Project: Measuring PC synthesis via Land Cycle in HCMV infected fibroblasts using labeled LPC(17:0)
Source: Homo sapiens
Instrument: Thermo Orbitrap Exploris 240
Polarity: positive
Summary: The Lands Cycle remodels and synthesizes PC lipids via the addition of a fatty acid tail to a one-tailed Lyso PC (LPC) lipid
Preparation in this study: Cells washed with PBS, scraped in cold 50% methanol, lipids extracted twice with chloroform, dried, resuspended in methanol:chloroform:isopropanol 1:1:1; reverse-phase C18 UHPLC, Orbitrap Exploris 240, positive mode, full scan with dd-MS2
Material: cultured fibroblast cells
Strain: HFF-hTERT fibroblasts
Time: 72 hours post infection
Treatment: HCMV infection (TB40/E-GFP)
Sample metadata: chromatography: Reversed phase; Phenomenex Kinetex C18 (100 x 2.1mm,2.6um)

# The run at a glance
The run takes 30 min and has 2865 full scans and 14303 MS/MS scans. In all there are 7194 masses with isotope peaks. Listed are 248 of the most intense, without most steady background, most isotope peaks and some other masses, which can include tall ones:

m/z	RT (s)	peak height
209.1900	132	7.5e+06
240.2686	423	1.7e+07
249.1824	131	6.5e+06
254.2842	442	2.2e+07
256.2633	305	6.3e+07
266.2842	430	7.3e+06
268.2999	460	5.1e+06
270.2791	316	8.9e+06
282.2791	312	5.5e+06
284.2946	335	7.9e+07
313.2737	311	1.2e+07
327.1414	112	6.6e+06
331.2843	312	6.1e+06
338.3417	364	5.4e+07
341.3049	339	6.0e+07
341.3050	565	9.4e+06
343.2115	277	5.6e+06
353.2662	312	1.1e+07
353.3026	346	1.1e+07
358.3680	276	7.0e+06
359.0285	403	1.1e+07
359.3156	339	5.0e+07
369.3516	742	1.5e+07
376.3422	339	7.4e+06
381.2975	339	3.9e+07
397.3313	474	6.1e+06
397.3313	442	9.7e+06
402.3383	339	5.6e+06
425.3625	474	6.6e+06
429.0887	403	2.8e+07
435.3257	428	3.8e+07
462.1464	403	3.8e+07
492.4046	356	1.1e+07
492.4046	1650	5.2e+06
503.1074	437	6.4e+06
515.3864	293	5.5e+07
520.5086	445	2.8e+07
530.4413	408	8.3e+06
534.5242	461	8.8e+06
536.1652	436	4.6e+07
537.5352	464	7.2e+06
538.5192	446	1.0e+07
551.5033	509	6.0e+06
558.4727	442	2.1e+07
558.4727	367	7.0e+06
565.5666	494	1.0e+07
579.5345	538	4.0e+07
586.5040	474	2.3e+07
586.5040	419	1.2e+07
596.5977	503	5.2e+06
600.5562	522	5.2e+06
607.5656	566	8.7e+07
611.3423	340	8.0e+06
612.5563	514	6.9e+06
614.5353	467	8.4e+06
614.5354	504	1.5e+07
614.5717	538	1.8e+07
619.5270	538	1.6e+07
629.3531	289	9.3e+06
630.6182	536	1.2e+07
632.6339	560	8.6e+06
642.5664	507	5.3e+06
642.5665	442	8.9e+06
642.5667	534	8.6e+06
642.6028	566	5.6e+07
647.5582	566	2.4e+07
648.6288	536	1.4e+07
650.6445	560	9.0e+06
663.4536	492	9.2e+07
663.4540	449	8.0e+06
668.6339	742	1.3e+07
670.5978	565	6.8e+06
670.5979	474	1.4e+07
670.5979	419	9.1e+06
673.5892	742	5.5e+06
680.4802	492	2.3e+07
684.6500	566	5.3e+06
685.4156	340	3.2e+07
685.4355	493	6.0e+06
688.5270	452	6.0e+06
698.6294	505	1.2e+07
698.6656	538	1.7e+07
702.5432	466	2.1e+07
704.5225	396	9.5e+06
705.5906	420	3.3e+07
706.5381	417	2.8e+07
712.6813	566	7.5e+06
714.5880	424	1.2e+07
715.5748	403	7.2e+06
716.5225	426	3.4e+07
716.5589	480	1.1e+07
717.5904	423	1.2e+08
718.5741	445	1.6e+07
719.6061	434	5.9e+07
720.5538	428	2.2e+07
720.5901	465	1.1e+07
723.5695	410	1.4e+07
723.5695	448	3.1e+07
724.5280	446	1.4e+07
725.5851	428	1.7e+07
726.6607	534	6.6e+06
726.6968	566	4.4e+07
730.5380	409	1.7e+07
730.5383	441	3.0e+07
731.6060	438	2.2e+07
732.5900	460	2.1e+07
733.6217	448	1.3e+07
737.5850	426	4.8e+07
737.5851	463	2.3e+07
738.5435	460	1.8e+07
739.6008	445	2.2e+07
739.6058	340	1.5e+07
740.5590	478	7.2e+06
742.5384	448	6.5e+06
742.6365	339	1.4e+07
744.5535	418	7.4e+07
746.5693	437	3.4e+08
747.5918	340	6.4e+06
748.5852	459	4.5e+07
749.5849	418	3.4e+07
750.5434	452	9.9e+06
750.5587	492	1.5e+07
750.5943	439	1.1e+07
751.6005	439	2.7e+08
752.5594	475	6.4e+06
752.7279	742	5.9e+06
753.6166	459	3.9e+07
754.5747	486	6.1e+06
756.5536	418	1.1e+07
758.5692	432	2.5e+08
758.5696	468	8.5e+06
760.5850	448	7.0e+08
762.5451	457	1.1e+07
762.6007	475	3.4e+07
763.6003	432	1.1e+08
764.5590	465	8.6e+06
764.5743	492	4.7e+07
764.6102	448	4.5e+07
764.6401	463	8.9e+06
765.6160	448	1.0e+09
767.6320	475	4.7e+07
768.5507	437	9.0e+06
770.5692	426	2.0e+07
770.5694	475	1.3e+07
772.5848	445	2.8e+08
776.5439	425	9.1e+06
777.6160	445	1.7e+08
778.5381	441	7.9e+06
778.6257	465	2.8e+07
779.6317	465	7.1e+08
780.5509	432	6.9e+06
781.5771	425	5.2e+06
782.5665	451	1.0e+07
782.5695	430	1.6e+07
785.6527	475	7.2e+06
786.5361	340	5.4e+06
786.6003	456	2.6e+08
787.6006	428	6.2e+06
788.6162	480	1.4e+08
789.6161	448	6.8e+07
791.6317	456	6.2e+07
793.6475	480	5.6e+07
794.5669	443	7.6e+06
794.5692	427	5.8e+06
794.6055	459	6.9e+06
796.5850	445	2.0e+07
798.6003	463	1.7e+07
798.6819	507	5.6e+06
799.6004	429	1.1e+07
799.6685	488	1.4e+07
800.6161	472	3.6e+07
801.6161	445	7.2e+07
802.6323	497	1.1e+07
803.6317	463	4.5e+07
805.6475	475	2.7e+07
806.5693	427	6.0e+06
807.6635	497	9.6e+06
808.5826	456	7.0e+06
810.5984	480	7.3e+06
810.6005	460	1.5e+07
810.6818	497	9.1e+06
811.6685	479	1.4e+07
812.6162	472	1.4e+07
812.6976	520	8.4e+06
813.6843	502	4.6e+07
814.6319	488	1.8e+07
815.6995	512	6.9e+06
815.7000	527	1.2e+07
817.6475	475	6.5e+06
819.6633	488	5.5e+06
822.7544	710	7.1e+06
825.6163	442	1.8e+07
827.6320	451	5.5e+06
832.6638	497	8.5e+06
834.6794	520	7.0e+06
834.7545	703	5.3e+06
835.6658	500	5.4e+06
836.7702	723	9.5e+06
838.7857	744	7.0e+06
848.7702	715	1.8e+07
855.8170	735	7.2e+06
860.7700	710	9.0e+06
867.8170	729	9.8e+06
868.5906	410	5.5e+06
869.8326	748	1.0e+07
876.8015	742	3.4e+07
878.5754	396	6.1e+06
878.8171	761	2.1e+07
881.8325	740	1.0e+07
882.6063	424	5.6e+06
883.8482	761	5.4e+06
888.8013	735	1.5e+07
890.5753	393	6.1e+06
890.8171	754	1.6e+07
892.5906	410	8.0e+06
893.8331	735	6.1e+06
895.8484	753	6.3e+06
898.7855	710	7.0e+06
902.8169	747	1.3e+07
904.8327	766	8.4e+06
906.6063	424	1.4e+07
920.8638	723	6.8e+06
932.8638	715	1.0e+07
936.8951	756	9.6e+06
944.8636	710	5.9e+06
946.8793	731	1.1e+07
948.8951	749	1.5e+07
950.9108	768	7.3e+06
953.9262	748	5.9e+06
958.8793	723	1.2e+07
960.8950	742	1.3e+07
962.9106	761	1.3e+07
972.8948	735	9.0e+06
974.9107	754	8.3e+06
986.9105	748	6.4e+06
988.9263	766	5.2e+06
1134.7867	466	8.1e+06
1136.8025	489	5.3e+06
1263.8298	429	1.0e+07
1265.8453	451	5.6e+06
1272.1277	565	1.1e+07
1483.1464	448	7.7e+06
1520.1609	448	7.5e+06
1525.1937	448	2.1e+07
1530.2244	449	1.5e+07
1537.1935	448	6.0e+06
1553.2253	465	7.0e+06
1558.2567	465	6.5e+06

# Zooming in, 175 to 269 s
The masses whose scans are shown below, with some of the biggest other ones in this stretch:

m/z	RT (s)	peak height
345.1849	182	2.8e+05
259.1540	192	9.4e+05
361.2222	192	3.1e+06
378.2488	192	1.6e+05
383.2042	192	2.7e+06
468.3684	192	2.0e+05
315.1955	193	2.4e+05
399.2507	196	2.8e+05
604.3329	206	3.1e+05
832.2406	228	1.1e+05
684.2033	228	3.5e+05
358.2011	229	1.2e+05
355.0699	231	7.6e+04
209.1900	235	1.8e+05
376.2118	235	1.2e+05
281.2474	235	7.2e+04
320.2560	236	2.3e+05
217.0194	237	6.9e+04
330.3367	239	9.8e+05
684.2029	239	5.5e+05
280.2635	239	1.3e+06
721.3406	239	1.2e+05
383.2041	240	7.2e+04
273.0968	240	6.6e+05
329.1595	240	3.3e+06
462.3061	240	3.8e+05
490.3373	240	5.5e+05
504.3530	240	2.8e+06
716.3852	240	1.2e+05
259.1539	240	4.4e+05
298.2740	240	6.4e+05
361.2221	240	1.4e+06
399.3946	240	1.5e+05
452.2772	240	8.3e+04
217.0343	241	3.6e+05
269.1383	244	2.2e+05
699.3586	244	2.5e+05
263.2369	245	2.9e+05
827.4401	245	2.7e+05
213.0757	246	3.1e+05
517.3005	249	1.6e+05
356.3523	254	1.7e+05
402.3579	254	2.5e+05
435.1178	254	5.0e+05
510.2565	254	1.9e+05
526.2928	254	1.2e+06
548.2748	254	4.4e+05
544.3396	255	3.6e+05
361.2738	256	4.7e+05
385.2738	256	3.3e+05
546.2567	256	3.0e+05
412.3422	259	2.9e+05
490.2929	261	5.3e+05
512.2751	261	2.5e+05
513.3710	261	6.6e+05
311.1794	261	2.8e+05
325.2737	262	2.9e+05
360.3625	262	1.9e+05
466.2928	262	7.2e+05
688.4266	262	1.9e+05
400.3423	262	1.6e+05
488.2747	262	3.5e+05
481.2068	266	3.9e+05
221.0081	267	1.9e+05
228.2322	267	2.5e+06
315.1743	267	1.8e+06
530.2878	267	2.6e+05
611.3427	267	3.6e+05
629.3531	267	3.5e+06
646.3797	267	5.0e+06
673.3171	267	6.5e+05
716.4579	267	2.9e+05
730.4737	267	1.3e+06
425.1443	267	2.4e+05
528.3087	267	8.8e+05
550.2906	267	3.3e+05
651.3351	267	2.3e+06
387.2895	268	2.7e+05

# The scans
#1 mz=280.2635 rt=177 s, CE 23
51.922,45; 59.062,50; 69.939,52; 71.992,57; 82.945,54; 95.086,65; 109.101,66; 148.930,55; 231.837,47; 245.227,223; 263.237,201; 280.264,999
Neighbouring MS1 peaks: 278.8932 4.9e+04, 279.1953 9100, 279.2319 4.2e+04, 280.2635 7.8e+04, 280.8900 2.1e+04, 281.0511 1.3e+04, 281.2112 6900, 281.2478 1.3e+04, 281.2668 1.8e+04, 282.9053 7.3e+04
Composition C18H34NO+; not identified further. Class: Fatty Acyls.
Assigned peaks:
- 280.264 C18H34NO+ (precursor)
- 263.237 C18H31O+ loss of NH3
- 245.227 C18H29+ loss of H2O + NH3
- 109.101 C8H13+
- 95.086 C7H11+

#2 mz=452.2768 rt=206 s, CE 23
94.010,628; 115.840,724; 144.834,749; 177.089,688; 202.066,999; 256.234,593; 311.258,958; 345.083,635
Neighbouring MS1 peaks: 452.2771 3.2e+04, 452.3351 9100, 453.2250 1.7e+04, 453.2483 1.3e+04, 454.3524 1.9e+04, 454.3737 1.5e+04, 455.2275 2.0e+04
Fragments are those of a lysophosphatidylethanolamine. Mass fits LPE 16:1, C21H42NO7P, as [M+H]+.
Assigned peaks:
- 311.258 C19H35O3+

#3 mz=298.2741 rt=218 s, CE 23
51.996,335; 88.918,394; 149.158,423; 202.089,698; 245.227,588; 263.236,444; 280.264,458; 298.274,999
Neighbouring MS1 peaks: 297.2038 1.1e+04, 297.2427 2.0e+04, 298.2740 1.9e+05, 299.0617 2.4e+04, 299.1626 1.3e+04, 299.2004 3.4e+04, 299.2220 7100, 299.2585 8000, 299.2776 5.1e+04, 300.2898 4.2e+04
Composition C18H36NO2+; not identified further.

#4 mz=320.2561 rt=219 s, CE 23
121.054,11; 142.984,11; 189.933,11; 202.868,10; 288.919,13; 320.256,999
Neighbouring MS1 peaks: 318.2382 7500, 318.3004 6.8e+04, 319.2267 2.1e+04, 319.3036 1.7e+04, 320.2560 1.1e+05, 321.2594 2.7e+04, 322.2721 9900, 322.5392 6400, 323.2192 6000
Elutes with scan 3, and together they fit one molecule, C18H35NO2, as [M+H]+ there and [M+Na]+ here. So this ion is probably C18H35NNaO2+.

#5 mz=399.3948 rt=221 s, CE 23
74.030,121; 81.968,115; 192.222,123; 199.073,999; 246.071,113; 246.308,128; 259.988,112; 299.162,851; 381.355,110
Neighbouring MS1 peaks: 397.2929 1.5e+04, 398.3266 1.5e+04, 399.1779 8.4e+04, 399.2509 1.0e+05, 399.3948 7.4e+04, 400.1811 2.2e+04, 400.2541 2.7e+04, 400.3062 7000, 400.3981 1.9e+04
Tentative composition C24H51N2O2+. This ion alone may not settle the call. The spectrum may be mixed.

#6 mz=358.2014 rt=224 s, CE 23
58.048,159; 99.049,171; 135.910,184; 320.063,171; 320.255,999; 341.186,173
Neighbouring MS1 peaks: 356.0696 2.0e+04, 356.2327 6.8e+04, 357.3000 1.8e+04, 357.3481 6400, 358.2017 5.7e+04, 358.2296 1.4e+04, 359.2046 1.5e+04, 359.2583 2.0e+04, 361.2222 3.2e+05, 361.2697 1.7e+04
Tentative composition C21H28NO4+. A better scan would help confirm this. Much of the strong signal is not assigned to this ion.

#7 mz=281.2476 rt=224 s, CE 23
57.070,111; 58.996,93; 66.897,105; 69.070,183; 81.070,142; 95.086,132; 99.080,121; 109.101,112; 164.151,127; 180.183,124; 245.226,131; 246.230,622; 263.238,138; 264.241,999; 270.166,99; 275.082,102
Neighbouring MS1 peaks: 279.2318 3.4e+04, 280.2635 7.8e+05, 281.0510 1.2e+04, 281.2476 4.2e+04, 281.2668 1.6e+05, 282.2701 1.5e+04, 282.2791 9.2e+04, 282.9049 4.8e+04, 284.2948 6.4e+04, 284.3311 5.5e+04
Comes out with scan 3, and together they fit one molecule, C18H35NO2, as [M+H]+ there and [M+H-NH3]+ here. That would make the ion C18H33O2+.

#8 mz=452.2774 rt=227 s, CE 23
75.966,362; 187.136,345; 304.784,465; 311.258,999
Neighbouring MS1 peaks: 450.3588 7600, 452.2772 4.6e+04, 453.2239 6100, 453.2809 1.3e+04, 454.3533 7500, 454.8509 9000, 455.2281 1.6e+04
Likely formula C21H42NO7P ([M+H]+, ion C21H43NO7P+).
Assigned peaks:
- 311.258 C19H35O3+
- 187.136 C13H17N+•

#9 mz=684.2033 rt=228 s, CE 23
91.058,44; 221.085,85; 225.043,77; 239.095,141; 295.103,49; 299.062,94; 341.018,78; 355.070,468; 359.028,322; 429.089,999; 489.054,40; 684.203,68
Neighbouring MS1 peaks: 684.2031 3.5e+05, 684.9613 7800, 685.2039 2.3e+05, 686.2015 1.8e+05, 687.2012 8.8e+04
Likely siloxane background ion.

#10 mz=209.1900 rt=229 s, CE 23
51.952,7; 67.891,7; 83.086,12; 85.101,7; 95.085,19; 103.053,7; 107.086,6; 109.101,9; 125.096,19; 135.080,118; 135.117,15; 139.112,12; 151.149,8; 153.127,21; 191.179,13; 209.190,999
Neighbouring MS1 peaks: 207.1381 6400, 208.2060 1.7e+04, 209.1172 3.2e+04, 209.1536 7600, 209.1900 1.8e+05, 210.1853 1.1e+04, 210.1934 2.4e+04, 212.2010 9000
Composition C14H25O+; not identified further.

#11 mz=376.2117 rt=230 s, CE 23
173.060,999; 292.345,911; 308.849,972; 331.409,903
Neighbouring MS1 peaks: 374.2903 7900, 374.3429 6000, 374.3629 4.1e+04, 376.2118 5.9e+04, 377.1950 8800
Tentative composition C21H30NO5+. Much of the strong signal is not assigned to this ion.

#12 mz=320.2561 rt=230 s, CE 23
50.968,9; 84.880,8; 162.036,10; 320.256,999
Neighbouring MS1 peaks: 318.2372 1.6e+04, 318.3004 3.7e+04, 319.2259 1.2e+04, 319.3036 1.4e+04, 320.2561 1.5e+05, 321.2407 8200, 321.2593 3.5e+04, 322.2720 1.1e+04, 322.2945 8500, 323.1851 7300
Comes out with scan 3, and together they fit one molecule, C18H35NO2, as [M+H]+ there and [M+Na]+ here. That would make the ion C18H35NNaO2+.

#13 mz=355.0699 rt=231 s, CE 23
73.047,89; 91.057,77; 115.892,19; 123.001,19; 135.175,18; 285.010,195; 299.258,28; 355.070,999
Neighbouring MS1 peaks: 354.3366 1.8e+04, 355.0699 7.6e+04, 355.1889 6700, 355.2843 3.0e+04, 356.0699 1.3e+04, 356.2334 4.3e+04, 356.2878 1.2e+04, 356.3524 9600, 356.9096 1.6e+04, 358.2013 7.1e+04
Likely siloxane background ion.

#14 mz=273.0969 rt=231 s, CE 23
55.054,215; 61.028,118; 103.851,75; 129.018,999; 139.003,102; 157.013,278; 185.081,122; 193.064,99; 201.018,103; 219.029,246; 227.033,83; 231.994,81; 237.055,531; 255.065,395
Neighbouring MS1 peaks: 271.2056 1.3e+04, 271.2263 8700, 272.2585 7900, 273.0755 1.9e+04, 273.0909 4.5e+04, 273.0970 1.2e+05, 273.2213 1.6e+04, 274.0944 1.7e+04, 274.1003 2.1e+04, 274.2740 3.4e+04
Not annotated.

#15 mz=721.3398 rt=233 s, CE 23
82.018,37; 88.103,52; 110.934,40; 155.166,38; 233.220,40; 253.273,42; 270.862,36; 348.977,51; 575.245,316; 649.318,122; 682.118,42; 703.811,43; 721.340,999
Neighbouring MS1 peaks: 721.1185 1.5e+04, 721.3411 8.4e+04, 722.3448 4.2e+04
Tentative composition C35H54NaO14+. A better scan would help confirm this.
Assigned peaks:
- 721.340 C35H54NaO14+ (precursor)
- 649.318 C32H50NaO12+ loss of C3H4O2
- 575.245 C28H40NaO11+

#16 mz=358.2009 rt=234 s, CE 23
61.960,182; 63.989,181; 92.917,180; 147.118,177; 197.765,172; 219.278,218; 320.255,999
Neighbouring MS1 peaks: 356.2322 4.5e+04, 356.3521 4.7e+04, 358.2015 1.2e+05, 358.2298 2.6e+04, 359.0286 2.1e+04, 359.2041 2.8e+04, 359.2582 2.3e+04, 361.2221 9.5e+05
Tentative composition C21H28NO4+. A better scan would help confirm this. Much of the strong signal is not assigned to this ion.

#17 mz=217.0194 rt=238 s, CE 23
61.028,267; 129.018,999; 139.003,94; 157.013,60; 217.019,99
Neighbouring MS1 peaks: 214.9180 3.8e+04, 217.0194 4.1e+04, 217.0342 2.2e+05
Not annotated. The spectrum may be mixed.

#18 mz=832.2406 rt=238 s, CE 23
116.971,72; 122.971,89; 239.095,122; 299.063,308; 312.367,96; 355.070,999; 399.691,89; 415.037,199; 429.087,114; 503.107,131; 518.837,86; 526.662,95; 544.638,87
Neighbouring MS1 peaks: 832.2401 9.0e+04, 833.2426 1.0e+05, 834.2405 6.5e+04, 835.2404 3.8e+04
Likely siloxane background ion. A better scan would help confirm this.

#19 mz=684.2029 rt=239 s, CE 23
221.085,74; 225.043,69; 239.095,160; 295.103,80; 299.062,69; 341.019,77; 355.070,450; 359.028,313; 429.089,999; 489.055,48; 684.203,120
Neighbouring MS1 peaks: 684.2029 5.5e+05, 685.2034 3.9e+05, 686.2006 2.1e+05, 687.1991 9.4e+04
Likely siloxane background ion.

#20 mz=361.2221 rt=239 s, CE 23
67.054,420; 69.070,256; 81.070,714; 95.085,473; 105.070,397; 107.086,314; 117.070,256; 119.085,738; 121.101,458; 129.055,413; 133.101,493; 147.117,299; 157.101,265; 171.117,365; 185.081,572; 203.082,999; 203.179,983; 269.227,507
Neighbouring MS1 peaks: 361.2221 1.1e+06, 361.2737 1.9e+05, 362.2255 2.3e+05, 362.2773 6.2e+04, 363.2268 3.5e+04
Tentative composition C18H33O7+. A better scan would help confirm this.
Assigned peaks:
- 203.179 C15H23+
- 185.081 C9H13O4+
- 171.117 C13H15+
- 157.101 C12H13+
- 147.117 C11H15+
- 133.101 C10H13+
- 129.055 C6H9O3+
- 121.101 C9H13+
- 119.085 C9H11+
- 117.070 C9H9+
- 107.086 C8H11+
- 105.070 C8H9+
- 95.085 C7H11+
- 81.070 C6H9+
- 69.070 C5H9+
- 67.054 C5H7+

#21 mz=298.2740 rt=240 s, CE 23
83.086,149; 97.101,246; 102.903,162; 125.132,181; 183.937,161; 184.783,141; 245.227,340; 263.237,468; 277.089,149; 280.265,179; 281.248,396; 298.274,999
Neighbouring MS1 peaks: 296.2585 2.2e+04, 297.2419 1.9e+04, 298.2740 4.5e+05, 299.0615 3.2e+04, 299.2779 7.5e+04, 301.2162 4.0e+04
Composition C18H36NO2+; not identified further.
Assigned peaks:
- 298.274 C18H36NO2+ (precursor)
- 281.248 C18H33O2+ loss of NH3
- 263.237 C18H31O+ loss of H2O + NH3
- 245.227 C18H29+ loss of 2 H2O + NH3
- 125.132 C9H17+
- 97.101 C7H13+
- 83.086 C6H11+

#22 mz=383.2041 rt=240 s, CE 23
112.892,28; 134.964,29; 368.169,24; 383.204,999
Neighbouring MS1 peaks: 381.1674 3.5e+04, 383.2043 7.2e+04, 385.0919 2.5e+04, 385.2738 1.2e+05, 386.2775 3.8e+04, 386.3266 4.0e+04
Tentative composition C18H32NaO7+. This ion alone may not settle the call.

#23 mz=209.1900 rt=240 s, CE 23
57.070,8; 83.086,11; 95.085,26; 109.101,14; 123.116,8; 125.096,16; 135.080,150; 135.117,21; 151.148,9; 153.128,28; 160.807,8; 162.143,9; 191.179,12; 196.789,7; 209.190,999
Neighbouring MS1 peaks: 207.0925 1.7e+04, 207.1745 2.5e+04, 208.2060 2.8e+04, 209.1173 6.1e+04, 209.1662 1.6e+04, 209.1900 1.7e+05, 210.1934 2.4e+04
Composition C14H25O+; not identified further.

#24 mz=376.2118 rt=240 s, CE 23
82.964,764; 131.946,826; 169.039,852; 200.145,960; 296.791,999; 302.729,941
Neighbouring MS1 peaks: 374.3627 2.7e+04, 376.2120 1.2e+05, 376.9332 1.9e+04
Tentative composition C21H30NO5+. A better scan would help confirm this. Much of the strong signal is not assigned to this ion.

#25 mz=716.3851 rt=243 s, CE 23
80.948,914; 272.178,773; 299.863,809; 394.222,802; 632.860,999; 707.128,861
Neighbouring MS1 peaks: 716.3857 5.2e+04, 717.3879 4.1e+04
Elutes with scan 15, and together they fit one molecule, C35H54O14, as [M+Na]+ there and [M+NH4]+ here. The ion is then C35H58NO14+.

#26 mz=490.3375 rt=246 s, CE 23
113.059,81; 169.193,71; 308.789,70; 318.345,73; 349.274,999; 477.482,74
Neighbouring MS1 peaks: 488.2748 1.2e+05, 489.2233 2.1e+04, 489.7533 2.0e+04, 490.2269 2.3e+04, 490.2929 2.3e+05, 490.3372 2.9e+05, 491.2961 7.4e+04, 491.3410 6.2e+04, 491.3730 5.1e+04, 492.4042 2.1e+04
Formula candidates: C25H48NO8+, score 0.25.

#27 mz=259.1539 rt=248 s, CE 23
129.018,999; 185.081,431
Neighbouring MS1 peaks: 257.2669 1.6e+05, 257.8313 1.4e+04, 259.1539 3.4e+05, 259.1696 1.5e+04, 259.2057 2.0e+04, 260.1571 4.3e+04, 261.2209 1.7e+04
Likely formula C13H22O5 ([M+H]+, ion C13H23O5+).
Assigned peaks:
- 185.081 C9H13O4+ loss of C4H10O
- 129.018 C5H5O4+
Possible structures for C13H22O5 [M+H]+ (probability):
- bis(2-methylpropyl) 3-oxopentanedioate, CC(C)COC(=O)CC(=O)CC(=O)OCC(C)C: 7%
- dibutyl 3-oxopentanedioate, CCCCOC(=O)CC(=O)CC(=O)OCCCC: 7%
- dibutyl 2-acetylpropanedioate, CCCCOC(=O)C(C(C)=O)C(=O)OCCCC: 6%
- bis(2-methylpropyl) 2-acetylpropanedioate, CC(=O)C(C(=O)OCC(C)C)C(=O)OCC(C)C: 5%
- something else: 75%

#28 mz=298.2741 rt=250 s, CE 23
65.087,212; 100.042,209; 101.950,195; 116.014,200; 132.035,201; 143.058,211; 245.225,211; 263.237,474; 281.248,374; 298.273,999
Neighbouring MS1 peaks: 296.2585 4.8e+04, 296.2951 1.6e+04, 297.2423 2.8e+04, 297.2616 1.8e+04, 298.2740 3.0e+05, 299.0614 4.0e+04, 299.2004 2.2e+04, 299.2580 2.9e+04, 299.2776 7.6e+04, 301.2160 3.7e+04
Composition C18H36NO2+; not identified further.

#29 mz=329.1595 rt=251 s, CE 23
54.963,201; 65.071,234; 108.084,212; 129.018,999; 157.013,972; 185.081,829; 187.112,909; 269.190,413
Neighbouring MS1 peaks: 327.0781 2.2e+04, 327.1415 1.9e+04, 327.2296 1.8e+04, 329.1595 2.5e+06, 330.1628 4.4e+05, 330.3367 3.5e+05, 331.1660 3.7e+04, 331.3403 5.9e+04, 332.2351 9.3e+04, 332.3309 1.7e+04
Tentative composition C16H25O7+.
Assigned peaks:
- 187.112 C13H15O+
- 185.081 C9H13O4+
- 157.013 C6H5O5+
- 129.018 C5H5O4+
Possible structures for C16H26O8 [M+H-H2O]+ (probability):
- CCCCOC(=O)CC(O)(CC(=O)OC(C)=O)C(=O)OCCCC: 6%
- CCCCOC(=O)CC(O)(CC(=O)OCCCC)C(=O)OC(C)=O: 4%
- something else: 90%

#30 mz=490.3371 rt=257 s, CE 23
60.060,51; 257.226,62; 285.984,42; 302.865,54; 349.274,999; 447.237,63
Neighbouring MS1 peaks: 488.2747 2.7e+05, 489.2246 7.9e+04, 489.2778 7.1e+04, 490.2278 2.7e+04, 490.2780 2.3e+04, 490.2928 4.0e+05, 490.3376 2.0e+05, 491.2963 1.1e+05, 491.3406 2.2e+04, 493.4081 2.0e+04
Formula candidates: C25H48NO8+, score 0.52. Under C25H48NO8+: assigned product ions: 349.274 C22H37O3+, 257.226 C19H29+. The spectrum may be mixed.

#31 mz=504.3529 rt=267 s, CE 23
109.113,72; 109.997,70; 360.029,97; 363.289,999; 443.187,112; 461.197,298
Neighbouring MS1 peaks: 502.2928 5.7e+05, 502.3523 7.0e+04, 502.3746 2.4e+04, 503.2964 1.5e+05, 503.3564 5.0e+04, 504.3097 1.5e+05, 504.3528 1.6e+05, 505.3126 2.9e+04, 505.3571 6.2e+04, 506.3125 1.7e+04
Formula candidates: C26H50NO8+, score 0.09.

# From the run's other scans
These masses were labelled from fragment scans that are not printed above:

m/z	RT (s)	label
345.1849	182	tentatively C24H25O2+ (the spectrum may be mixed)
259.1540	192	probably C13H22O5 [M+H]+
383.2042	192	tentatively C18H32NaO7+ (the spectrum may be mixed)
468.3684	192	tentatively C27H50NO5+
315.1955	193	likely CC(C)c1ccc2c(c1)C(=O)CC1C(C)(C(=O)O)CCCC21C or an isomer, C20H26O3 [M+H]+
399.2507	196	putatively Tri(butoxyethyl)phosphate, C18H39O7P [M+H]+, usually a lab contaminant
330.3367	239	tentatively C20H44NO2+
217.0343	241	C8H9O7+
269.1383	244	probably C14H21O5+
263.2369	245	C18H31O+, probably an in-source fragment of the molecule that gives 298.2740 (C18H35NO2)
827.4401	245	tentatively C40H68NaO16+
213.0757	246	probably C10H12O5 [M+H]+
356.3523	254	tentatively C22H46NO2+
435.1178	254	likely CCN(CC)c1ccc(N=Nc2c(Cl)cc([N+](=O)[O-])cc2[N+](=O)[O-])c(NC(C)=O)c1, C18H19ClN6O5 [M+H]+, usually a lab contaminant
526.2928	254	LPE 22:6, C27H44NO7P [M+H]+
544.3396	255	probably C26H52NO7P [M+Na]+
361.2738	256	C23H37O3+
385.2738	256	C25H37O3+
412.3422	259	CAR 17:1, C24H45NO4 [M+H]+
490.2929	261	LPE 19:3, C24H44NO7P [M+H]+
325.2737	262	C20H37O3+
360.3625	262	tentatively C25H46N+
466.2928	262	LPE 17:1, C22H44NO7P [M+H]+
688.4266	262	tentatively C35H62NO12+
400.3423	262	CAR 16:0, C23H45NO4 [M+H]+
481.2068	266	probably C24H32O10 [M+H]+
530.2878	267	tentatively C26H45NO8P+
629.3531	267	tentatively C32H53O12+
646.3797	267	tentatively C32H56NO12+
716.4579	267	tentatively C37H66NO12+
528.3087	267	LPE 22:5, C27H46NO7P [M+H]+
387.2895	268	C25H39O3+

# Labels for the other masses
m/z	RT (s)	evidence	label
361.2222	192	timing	probably [M+H]+ of the molecule that gives 383.2042 (tentatively C18H32O7)
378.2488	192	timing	probably [M+NH4]+ of the molecule that gives 383.2042 (tentatively C18H32O7)
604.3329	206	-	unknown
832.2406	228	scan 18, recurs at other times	probably a siloxane background ion (perhaps background, or a peak's tail)
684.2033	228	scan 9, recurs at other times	probably a siloxane background ion (perhaps background, or a peak's tail)
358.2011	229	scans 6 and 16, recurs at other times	tentatively C21H28NO4+ (the spectrum may be mixed) (perhaps background, or a peak's tail)
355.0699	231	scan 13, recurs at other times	probably a siloxane background ion (perhaps background, or a peak's tail)
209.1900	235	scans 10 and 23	probably C14H25O+
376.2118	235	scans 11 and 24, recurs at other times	tentatively C21H30NO5+ (the spectrum may be mixed) (perhaps background, or a peak's tail)
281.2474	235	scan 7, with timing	probably [M+H-NH3]+ of the molecule that gives 298.2740 (C18H35NO2)
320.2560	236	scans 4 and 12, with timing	probably [M+Na]+ of the molecule that gives 298.2740 (C18H35NO2)
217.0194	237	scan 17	unknown
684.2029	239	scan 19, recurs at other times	probably a siloxane background ion (perhaps background, or a peak's tail)
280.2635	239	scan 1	C18H34NO+
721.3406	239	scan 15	tentatively C35H54NaO14+, which with 699.3586 and 716.3852 fits [M+Na]+ of C35H54O14
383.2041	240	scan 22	tentatively C18H32NaO7+
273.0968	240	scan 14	unknown
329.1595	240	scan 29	tentatively C16H25O7+
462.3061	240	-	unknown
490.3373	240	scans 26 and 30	unknown
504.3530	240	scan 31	unknown
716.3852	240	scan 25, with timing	probably [M+NH4]+ of the molecule that gives 721.3406 (tentatively C35H54O14)
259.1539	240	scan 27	probably C13H22O5 [M+H]+
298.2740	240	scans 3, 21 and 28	probably C18H36NO2+, which with 320.2560, 281.2474 and 263.2369 fits [M+H]+ of C18H35NO2
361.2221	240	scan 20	tentatively C18H33O7+
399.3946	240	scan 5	tentatively C24H51N2O2+ (the spectrum may be mixed)
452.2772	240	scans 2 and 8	LPE 16:1, C21H42NO7P [M+H]+
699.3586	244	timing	probably [M+H]+ of the molecule that gives 721.3406 (tentatively C35H54O14)
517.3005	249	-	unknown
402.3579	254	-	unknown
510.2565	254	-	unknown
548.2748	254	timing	probably [M+Na]+ of the molecule that gives 526.2928 (LPE 22:6)
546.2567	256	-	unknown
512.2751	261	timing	probably [M+Na]+ of the molecule that gives 490.2929 (LPE 19:3)
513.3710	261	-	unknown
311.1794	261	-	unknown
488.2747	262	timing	probably [M+Na]+ of the molecule that gives 466.2928 (LPE 17:1)
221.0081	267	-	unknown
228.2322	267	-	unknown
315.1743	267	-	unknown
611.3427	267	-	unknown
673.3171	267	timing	probably [M+2Na-H]+ of the molecule that gives 646.3797 (tentatively C32H52O12)
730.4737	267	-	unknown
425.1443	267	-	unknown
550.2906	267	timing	probably [M+Na]+ of the molecule that gives 528.3087 (LPE 22:5)
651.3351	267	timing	probably [M+Na]+ of the molecule that gives 646.3797 (tentatively C32H52O12)

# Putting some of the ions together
- At 192 s, 3 masses probably come from one molecule, C18H32O7: 383.2042 [M+Na]+, 361.2222 [M+H]+ and 378.2488 [M+NH4]+.
- At 239 s, 3 masses probably come from one molecule, C35H54O14: 721.3406 [M+Na]+, 699.3586 [M+H]+ and 716.3852 [M+NH4]+.
- At 240 s, 4 masses probably come from one molecule, C18H35NO2: 298.2740 [M+H]+, 320.2560 [M+Na]+, 281.2474 [M+H-NH3]+ and 263.2369 fragment.
- At 254 s, 2 masses probably come from one molecule, LPE 22:6 (C27H44NO7P): 526.2928 [M+H]+ and 548.2748 [M+Na]+.
- At 261 s, 2 masses probably come from one molecule, LPE 19:3 (C24H44NO7P): 490.2929 [M+H]+ and 512.2751 [M+Na]+.
- At 262 s, 2 masses probably come from one molecule, LPE 17:1 (C22H44NO7P): 466.2928 [M+H]+ and 488.2747 [M+Na]+.
- At 267 s, 3 masses probably come from one molecule, C32H52O12: 646.3797 [M+NH4]+, 651.3351 [M+Na]+ and 673.3171 [M+2Na-H]+.
- At 267 s, 2 masses probably come from one molecule, LPE 22:5 (C27H46NO7P): 528.3087 [M+H]+ and 550.2906 [M+Na]+.